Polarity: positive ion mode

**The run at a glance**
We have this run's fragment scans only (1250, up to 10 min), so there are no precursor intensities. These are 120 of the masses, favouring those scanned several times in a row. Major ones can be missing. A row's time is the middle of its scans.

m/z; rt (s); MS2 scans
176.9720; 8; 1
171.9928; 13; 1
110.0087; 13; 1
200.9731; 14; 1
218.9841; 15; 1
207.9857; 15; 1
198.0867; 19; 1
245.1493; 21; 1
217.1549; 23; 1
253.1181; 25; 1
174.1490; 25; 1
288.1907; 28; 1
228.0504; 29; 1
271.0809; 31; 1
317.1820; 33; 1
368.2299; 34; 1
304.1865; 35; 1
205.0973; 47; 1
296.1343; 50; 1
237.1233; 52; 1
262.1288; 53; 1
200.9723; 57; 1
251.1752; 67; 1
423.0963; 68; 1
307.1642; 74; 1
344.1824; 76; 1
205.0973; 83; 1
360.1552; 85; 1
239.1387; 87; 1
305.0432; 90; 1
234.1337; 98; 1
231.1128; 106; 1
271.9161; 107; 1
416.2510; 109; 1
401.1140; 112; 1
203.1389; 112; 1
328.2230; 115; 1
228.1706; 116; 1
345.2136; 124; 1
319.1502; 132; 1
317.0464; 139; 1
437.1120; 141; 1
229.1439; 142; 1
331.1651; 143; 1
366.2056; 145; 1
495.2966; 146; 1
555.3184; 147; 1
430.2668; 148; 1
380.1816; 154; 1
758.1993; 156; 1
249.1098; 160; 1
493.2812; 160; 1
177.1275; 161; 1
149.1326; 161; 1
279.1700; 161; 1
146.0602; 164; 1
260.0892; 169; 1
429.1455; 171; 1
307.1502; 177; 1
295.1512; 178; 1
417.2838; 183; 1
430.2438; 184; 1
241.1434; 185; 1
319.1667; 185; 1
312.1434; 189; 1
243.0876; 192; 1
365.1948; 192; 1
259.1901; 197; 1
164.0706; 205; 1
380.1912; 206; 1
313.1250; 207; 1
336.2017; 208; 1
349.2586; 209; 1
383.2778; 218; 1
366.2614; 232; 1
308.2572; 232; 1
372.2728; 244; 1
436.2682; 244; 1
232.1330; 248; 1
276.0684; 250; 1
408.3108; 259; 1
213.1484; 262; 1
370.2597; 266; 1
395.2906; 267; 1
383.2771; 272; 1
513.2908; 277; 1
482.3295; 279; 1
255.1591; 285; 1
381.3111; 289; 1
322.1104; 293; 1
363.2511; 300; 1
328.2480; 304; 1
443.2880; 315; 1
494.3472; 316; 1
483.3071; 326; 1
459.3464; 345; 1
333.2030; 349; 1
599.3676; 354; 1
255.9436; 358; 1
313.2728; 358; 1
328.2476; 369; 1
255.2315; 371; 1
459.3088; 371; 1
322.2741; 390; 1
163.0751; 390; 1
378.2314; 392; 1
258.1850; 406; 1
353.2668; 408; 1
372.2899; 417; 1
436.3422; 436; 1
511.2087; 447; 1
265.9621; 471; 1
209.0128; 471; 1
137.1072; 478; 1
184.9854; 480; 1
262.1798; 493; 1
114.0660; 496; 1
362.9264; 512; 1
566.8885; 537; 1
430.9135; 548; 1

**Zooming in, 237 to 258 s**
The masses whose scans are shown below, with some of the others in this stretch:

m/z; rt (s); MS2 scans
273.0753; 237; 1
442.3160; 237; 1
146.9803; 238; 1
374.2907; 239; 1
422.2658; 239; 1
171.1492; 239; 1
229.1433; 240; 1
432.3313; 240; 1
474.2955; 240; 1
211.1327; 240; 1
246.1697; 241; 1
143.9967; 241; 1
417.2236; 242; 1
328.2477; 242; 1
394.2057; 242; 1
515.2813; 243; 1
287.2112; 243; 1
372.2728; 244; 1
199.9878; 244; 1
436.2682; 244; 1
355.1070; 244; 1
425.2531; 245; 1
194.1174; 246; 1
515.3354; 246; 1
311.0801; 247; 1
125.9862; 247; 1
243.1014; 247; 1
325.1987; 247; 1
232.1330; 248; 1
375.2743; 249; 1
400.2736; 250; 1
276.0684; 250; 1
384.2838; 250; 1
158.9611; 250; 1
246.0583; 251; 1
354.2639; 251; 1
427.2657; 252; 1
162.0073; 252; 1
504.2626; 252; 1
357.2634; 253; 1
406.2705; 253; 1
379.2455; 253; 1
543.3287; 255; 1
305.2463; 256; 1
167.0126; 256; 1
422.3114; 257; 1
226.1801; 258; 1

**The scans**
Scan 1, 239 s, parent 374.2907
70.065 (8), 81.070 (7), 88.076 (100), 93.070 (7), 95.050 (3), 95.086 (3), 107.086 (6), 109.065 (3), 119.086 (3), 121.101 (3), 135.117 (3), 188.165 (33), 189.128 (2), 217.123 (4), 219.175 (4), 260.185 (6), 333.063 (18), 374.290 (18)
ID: Ion C20H40NO5+, likely [M+H]+ of C20H39NO5; structure open. A better scan would help confirm this. Estimated probability 0.76.
Peak formulas, by exact mass: 70.065 C4H8N+; 81.070 C6H9+; 88.076 C4H10NO+; 93.070 C7H9+; 107.086 C8H11+; 188.165 C10H22NO2+; 260.185 C13H26NO4+; 374.290 C20H40NO5+ (precursor)

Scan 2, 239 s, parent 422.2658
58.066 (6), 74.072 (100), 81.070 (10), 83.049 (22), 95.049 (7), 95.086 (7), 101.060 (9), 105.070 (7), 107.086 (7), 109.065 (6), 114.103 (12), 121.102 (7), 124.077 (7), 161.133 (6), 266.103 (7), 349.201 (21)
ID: Candidate ion formulas, none certain: C22H36N3O5+ 0.11. Small ions: 161.133 C12H17+, 121.102 C9H13+, 109.065 C7H9O+, 107.086 C8H11+, 105.070 C8H9+, 101.060 C5H9O2+, 95.086 C7H11+, 95.049 C6H7O+, 83.049 C5H7O+, 81.070 C6H9+, 74.072 C2H8N3+, 58.066 C3H8N+.

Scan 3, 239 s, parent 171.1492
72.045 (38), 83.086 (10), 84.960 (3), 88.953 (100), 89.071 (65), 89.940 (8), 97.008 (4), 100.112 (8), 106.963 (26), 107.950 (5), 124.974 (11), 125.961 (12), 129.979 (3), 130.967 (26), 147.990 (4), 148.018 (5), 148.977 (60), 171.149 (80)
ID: Ion C9H19N2O+, likely [M+H]+ of C9H18N2O; structure open. Much of the strong signal is not assigned to this ion.

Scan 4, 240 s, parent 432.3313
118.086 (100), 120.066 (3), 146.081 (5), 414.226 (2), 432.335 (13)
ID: Candidate ion formulas, none certain: C23H46NO6+ 0.80. If C23H46NO6+: assigned ions: 146.081 C6H12NO3+, 118.086 C5H12NO2+.

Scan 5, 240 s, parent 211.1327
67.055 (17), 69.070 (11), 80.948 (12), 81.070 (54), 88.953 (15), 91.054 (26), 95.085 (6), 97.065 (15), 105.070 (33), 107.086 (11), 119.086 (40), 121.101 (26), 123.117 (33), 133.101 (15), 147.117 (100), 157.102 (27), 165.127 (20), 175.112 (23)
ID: A weak lead: FA 12:2;O2, C12H20O4, [M+H-H2O]+. Estimated probability 0.58.
Peak formulas, by exact mass: 67.055 C5H7+; 69.070 C5H9+; 81.070 C6H9+; 91.054 C7H7+; 95.085 C7H11+; 97.065 C6H9O+; 105.070 C8H9+; 107.086 C8H11+; 119.086 C9H11+ (C3H8O3 lost); 121.101 C9H13+ (C3H6O3 lost); 123.117 C9H15+ (C3H4O3 lost); 133.101 C10H13+ (C2H6O3 lost); 147.117 C11H15+ (CH2O2 + H2O lost); 157.102 C12H13+ (3 H2O lost); 165.127 C11H17O+ (CH2O2 lost); 175.112 C12H15O+ (2 H2O lost)

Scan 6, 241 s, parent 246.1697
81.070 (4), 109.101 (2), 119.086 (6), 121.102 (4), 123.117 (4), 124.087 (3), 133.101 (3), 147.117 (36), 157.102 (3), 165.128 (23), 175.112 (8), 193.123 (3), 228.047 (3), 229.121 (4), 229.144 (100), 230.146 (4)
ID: The ion is C12H24NO4+. Estimated probability 1.00. Class: Fatty Acyls.
Peak formulas, by exact mass: 81.070 C6H9+; 119.086 C9H11+; 121.102 C9H13+; 123.117 C9H15+; 147.117 C11H15+; 165.128 C11H17O+; 175.112 C12H15O+; 229.144 C12H21O4+ (NH3 lost)

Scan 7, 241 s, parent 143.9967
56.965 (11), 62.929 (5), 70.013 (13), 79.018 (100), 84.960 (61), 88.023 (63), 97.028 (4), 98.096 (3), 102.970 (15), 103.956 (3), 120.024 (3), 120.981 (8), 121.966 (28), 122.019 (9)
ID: Likely inorganic or metal-containing ion. A better scan would help confirm this. Estimated probability 0.78.

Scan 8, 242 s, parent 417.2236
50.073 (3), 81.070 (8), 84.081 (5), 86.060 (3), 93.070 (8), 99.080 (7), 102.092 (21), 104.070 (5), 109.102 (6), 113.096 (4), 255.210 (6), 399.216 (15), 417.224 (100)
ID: Small ions: 109.102 C8H13+, 104.070 C4H10NO2+, 102.092 C5H12NO+, 99.080 C6H11O+, 93.070 C7H9+, 86.060 C4H8NO+, 84.081 C5H10N+, 81.070 C6H9+.

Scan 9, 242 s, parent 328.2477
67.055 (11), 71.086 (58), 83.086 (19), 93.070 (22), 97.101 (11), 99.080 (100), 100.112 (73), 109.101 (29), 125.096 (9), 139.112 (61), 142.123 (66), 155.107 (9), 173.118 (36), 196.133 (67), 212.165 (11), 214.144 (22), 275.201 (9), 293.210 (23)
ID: The ion is C18H34NO4+. Estimated probability 0.99.
Peak formulas, by exact mass: 67.055 C5H7+; 71.086 C5H11+; 83.086 C6H11+; 93.070 C7H9+; 97.101 C7H13+; 99.080 C6H11O+; 100.112 C6H14N+; 109.101 C8H13+; 125.096 C8H13O+; 139.112 C9H15O+; 142.123 C8H16NO+; 155.107 C9H15O2+; 173.118 C9H17O3+; 196.133 C11H18NO2+; 212.165 C12H22NO2+; 214.144 C11H20NO3+; 275.201 C18H27O2+ (2 H2O + NH3 lost); 293.210 C18H29O3+ (H2O + NH3 lost)

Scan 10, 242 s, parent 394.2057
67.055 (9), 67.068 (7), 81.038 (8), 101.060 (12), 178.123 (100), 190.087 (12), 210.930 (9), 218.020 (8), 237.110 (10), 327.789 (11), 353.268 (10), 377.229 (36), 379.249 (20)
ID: Tentative composition C17H32NO9+. Another ion of the same compound would help confirm this. Estimated probability 0.55.
Peak formulas, by exact mass: 67.055 C5H7+; 101.060 C5H9O2+; 178.123 C11H16NO+; 190.087 C11H12NO2+

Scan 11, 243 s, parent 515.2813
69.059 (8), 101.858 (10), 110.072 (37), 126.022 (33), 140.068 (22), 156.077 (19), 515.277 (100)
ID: Tentative composition C24H44NaO10+. Another ion of the same compound would help confirm this.

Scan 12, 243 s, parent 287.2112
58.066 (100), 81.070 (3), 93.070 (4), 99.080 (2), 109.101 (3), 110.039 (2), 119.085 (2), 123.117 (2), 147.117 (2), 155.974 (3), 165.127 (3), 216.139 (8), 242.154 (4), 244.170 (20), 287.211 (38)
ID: Ion C18H27N2O+; neutral C18H26N2O, RDBE 7; structure open.
Peak formulas, by exact mass: 58.066 C3H8N+; 216.139 C14H18NO+ (C4H9N lost); 244.170 C16H22NO+ (C2H5N lost); 287.211 C18H27N2O+ (precursor)

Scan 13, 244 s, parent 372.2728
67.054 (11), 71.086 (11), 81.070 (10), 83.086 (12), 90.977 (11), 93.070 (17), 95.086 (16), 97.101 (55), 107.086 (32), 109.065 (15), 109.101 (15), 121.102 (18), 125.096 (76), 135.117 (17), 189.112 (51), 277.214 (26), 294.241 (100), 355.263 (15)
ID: The ion is C20H38NO5+. Estimated probability 0.98.
Peak formulas, by exact mass: 67.054 C5H7+; 71.086 C5H11+; 81.070 C6H9+; 83.086 C6H11+; 93.070 C7H9+; 95.086 C7H11+; 97.101 C7H13+; 107.086 C8H11+; 109.065 C7H9O+; 109.101 C8H13+; 121.102 C9H13+; 125.096 C8H13O+; 135.117 C10H15+; 189.112 C9H17O4+

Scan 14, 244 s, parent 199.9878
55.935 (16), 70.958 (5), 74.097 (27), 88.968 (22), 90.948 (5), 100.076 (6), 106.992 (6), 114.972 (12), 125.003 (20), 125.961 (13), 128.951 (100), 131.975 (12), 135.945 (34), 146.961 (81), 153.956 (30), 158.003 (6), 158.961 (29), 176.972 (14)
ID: Likely inorganic or metal-containing ion. Estimated probability 0.80.

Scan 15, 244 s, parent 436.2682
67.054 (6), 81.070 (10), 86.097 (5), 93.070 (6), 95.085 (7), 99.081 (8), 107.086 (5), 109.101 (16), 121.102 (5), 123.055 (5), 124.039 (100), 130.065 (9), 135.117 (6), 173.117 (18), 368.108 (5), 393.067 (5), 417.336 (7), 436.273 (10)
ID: Candidate ion formulas, none certain: C24H38NO6+ 0.59. If C24H38NO6+: assigned ions: 173.117 C9H17O3+, 135.117 C10H15+, 121.102 C9H13+, 109.101 C8H13+, 107.086 C8H11+, 99.081 C6H11O+, 95.085 C7H11+, 93.070 C7H9+, 81.070 C6H9+, 67.054 C5H7+.

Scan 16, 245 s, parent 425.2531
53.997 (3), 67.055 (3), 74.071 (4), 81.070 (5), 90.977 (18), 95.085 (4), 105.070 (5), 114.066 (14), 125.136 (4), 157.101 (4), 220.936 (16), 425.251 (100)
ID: Small ions: 157.101 C12H13+, 105.070 C8H9+, 95.085 C7H11+, 81.070 C6H9+, 74.071 C2H8N3+, 67.055 C5H7+.

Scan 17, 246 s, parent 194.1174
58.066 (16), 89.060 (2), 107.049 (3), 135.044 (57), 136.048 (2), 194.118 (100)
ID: Tentatively (4-carboxyphenyl)methyl-trimethylazanium, C[N+](C)(C)Cc1ccc(C(=O)O)cc1 (C11H16NO2, [M]+). Estimated probability 0.58.
Chance of each structure for C11H16NO2 [M]+: 58% (4-carboxyphenyl)methyl-trimethylazanium, C[N+](C)(C)Cc1ccc(C(=O)O)cc1; 6% (3-carboxyphenyl)methyl-trimethylazanium, C[N+](C)(C)Cc1cccc(C(=O)O)c1; 36% other
Peak formulas, by exact mass: 58.066 C3H8N+; 107.049 C7H7O+ (C4H9NO lost); 135.044 C8H7O2+ (C3H9N lost); 194.118 C11H16NO2+ (precursor)

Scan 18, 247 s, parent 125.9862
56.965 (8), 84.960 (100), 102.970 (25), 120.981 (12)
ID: Probably not a sample metabolite as such: calcium adduct ion, CaC3H4NO2+. Estimated probability 0.65.

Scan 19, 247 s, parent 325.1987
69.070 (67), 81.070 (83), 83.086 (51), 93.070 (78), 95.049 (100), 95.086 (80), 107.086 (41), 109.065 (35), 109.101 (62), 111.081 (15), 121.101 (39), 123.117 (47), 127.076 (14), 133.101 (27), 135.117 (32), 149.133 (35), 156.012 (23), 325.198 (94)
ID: Candidate ion formulas, none certain: C16H30NaO5+ 0.11. Small ions: 149.133 C11H17+, 135.117 C10H15+, 133.101 C10H13+, 127.076 C7H11O2+, 123.117 C9H15+, 121.101 C9H13+, 111.081 C7H11O+, 109.101 C8H13+, 109.065 C7H9O+, 107.086 C8H11+, 95.086 C7H11+, 95.049 C6H7O+, 93.070 C7H9+, 83.086 C6H11+, 81.070 C6H9+, 69.070 C5H9+.

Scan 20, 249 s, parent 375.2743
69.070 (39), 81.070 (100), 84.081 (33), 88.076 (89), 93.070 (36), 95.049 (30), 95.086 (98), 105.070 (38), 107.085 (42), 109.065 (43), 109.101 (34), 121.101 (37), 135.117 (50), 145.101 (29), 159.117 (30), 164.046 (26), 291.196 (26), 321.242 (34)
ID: Neutral losses: 3 H2O to 321.242. Small ions: 159.117 C12H15+, 145.101 C11H13+, 135.117 C10H15+, 121.101 C9H13+, 109.101 C8H13+, 109.065 C7H9O+, 107.085 C8H11+, 105.070 C8H9+, 95.086 C7H11+, 93.070 C7H9+, 88.076 C4H10NO+, 84.081 C5H10N+, 81.070 C6H9+, 69.070 C5H9+.

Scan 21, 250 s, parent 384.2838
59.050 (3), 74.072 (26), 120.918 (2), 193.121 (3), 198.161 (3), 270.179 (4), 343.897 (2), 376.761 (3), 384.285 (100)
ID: Tentative composition C20H38N3O4+. A better scan would help confirm this. Estimated probability 0.71.
Peak formulas, by exact mass: 59.050 C3H7O+; 198.161 C10H20N3O+; 384.285 C20H38N3O4+ (precursor)

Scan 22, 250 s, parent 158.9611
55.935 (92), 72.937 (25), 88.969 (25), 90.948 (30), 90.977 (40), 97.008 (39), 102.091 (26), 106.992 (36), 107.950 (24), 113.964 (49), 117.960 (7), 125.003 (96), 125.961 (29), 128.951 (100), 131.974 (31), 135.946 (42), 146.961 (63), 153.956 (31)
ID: Likely inorganic or metal-containing ion. Estimated probability 0.80.

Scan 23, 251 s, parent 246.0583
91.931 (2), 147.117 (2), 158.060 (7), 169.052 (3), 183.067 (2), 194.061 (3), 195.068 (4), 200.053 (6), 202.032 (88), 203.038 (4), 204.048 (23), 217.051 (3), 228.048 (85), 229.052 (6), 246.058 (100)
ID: Ion C13H12NO2S+, likely [M+H]+ of C13H11NO2S; structure open. Estimated probability 0.86.
Peak formulas, by exact mass: 158.060 C10H8NO+ (C3H4OS lost); 200.053 C12H10NS+ (CH2O2 lost); 202.032 C11H8NOS+ (C2H4O lost); 204.048 C11H10NOS+ (C2H2O lost); 228.048 C13H10NOS+ (H2O lost); 246.058 C13H12NO2S+ (precursor)

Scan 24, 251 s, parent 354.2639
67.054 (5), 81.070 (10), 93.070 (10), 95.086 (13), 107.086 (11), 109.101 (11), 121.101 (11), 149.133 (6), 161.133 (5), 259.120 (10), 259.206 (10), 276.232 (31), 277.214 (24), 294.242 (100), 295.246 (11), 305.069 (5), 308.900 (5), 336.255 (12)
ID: The ion is C20H36NO4+. Estimated probability 1.00.
Peak formulas, by exact mass: 67.054 C5H7+; 81.070 C6H9+; 93.070 C7H9+; 95.086 C7H11+; 107.086 C8H11+; 109.101 C8H13+; 121.101 C9H13+; 149.133 C11H17+; 161.133 C12H17+; 259.206 C18H27O+; 276.232 C18H30NO+ (C2H6O3 lost); 294.242 C18H32NO2+ (C2H4O2 lost); 336.255 C20H34NO3+ (H2O lost)

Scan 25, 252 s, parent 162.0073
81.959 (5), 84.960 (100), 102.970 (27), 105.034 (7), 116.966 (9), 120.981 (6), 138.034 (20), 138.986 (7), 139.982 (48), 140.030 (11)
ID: Likely inorganic or metal-containing ion. Estimated probability 0.80.

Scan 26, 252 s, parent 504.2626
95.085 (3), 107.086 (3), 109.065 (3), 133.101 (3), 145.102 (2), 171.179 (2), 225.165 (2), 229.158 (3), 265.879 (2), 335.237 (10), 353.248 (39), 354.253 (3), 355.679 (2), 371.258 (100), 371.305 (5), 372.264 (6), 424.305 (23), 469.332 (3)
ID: Tentative composition C24H42NO8S+.

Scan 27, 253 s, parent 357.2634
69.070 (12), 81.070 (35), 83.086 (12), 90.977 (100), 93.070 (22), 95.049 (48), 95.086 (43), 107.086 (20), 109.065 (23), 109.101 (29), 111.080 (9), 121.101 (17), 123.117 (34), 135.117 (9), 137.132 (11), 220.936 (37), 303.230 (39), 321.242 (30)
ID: Ion C20H37O5+, likely [M+H]+ of C20H36O5; structure open. Estimated probability 0.78.
Peak formulas, by exact mass: 69.070 C5H9+; 81.070 C6H9+; 83.086 C6H11+; 93.070 C7H9+; 95.049 C6H7O+; 95.086 C7H11+; 107.086 C8H11+; 109.065 C7H9O+; 109.101 C8H13+; 111.080 C7H11O+; 121.101 C9H13+; 123.117 C9H15+; 135.117 C10H15+; 137.132 C10H17+; 321.242 C20H33O3+ (2 H2O lost)

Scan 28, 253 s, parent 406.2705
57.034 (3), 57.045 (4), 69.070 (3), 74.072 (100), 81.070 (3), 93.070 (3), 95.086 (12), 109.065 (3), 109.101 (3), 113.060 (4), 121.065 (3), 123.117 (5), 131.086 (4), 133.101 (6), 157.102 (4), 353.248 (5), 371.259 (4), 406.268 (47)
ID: Candidate ion formulas, none certain: C22H36N3O4+ 0.23. Small ions: 133.101 C10H13+, 123.117 C9H15+, 95.086 C7H11+, 74.072 C2H8N3+.

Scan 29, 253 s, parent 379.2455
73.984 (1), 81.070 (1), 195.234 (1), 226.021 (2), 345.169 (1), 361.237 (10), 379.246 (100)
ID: Elutes with scan 27, and together they fit one molecule, C20H36O5, as [M+H]+ there and [M+Na]+ here. The ion is then C20H36NaO5+.
Peak formulas, by exact mass: 81.070 C6H9+; 361.237 C20H34NaO4+ (H2O lost); 379.246 C20H36NaO5+ (precursor)

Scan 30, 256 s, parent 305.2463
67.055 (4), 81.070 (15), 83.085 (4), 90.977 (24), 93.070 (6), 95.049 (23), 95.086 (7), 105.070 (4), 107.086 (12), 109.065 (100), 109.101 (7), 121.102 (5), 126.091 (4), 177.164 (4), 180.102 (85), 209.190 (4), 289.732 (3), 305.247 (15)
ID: Tentative composition C20H33O2+. Estimated probability 0.85.
Peak formulas, by exact mass: 81.070 C6H9+; 83.085 C6H11+; 93.070 C7H9+; 95.049 C6H7O+; 95.086 C7H11+; 107.086 C8H11+; 109.065 C7H9O+; 109.101 C8H13+; 121.102 C9H13+; 177.164 C13H21+; 305.247 C20H33O2+ (precursor)

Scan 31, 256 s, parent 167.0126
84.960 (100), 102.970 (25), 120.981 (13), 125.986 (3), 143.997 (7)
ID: Likely inorganic or metal-containing ion. Estimated probability 0.80.

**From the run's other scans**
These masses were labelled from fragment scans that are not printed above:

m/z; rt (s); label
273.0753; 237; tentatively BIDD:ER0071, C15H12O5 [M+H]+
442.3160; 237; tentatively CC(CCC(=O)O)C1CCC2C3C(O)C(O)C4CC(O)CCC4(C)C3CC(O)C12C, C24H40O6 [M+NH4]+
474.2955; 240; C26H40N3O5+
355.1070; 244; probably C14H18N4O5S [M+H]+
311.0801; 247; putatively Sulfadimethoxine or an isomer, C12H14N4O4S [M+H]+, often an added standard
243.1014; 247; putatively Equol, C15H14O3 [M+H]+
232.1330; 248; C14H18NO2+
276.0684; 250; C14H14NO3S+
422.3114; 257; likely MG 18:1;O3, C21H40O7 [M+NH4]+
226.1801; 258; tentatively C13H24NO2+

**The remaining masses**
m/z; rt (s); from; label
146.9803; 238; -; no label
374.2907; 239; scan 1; probably C20H39NO5 [M+H]+
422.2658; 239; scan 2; no label
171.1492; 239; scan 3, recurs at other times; probably C9H18N2O [M+H]+ (the spectrum may be mixed) (perhaps background, or a peak's tail)
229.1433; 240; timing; probably [M+H]+ of the molecule that gives 211.1327 (tentatively FA 12:2;O2)
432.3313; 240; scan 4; no label
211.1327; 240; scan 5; tentatively FA 12:2;O2, C12H20O4 [M+H-H2O]+
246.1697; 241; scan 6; C12H24NO4+
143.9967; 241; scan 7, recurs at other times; probably an inorganic or metal-containing ion (perhaps background, or a peak's tail)
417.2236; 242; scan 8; no label
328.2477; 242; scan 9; C18H34NO4+
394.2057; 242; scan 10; tentatively C17H32NO9+
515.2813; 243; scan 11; tentatively C24H44NaO10+
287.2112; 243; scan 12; C18H27N2O+
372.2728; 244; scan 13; C20H38NO5+
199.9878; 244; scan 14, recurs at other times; probably an inorganic or metal-containing ion (perhaps background, or a peak's tail)
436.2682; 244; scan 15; no label
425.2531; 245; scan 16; no label
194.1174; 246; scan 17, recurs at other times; tentatively (4-carboxyphenyl)methyl-trimethylazanium, C11H16NO2 [M]+, usually a lab contaminant (perhaps background, or a peak's tail)
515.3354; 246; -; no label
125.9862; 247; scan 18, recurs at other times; probably a calcium adduct ion (perhaps background, or a peak's tail)
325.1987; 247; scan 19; no label
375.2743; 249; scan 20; no label
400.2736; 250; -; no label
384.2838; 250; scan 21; tentatively C20H38N3O4+
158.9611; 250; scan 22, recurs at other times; probably an inorganic or metal-containing ion (perhaps background, or a peak's tail)
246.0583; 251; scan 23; probably C13H11NO2S [M+H]+
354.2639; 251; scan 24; C20H36NO4+
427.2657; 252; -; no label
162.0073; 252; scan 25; probably an inorganic or metal-containing ion
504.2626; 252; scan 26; tentatively C24H42NO8S+
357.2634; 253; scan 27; probably C20H36O5 [M+H]+
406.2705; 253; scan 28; no label
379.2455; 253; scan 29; tentatively C20H36NaO5+
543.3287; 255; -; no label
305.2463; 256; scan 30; tentatively C20H33O2+
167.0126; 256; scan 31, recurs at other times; probably an inorganic or metal-containing ion (perhaps background, or a peak's tail)

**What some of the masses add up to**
- At 240 s, 2 masses probably come from one molecule, tentatively FA 12:2;O2 (C12H20O4): 211.1327 [M+H-H2O]+ and 229.1433 [M+H]+.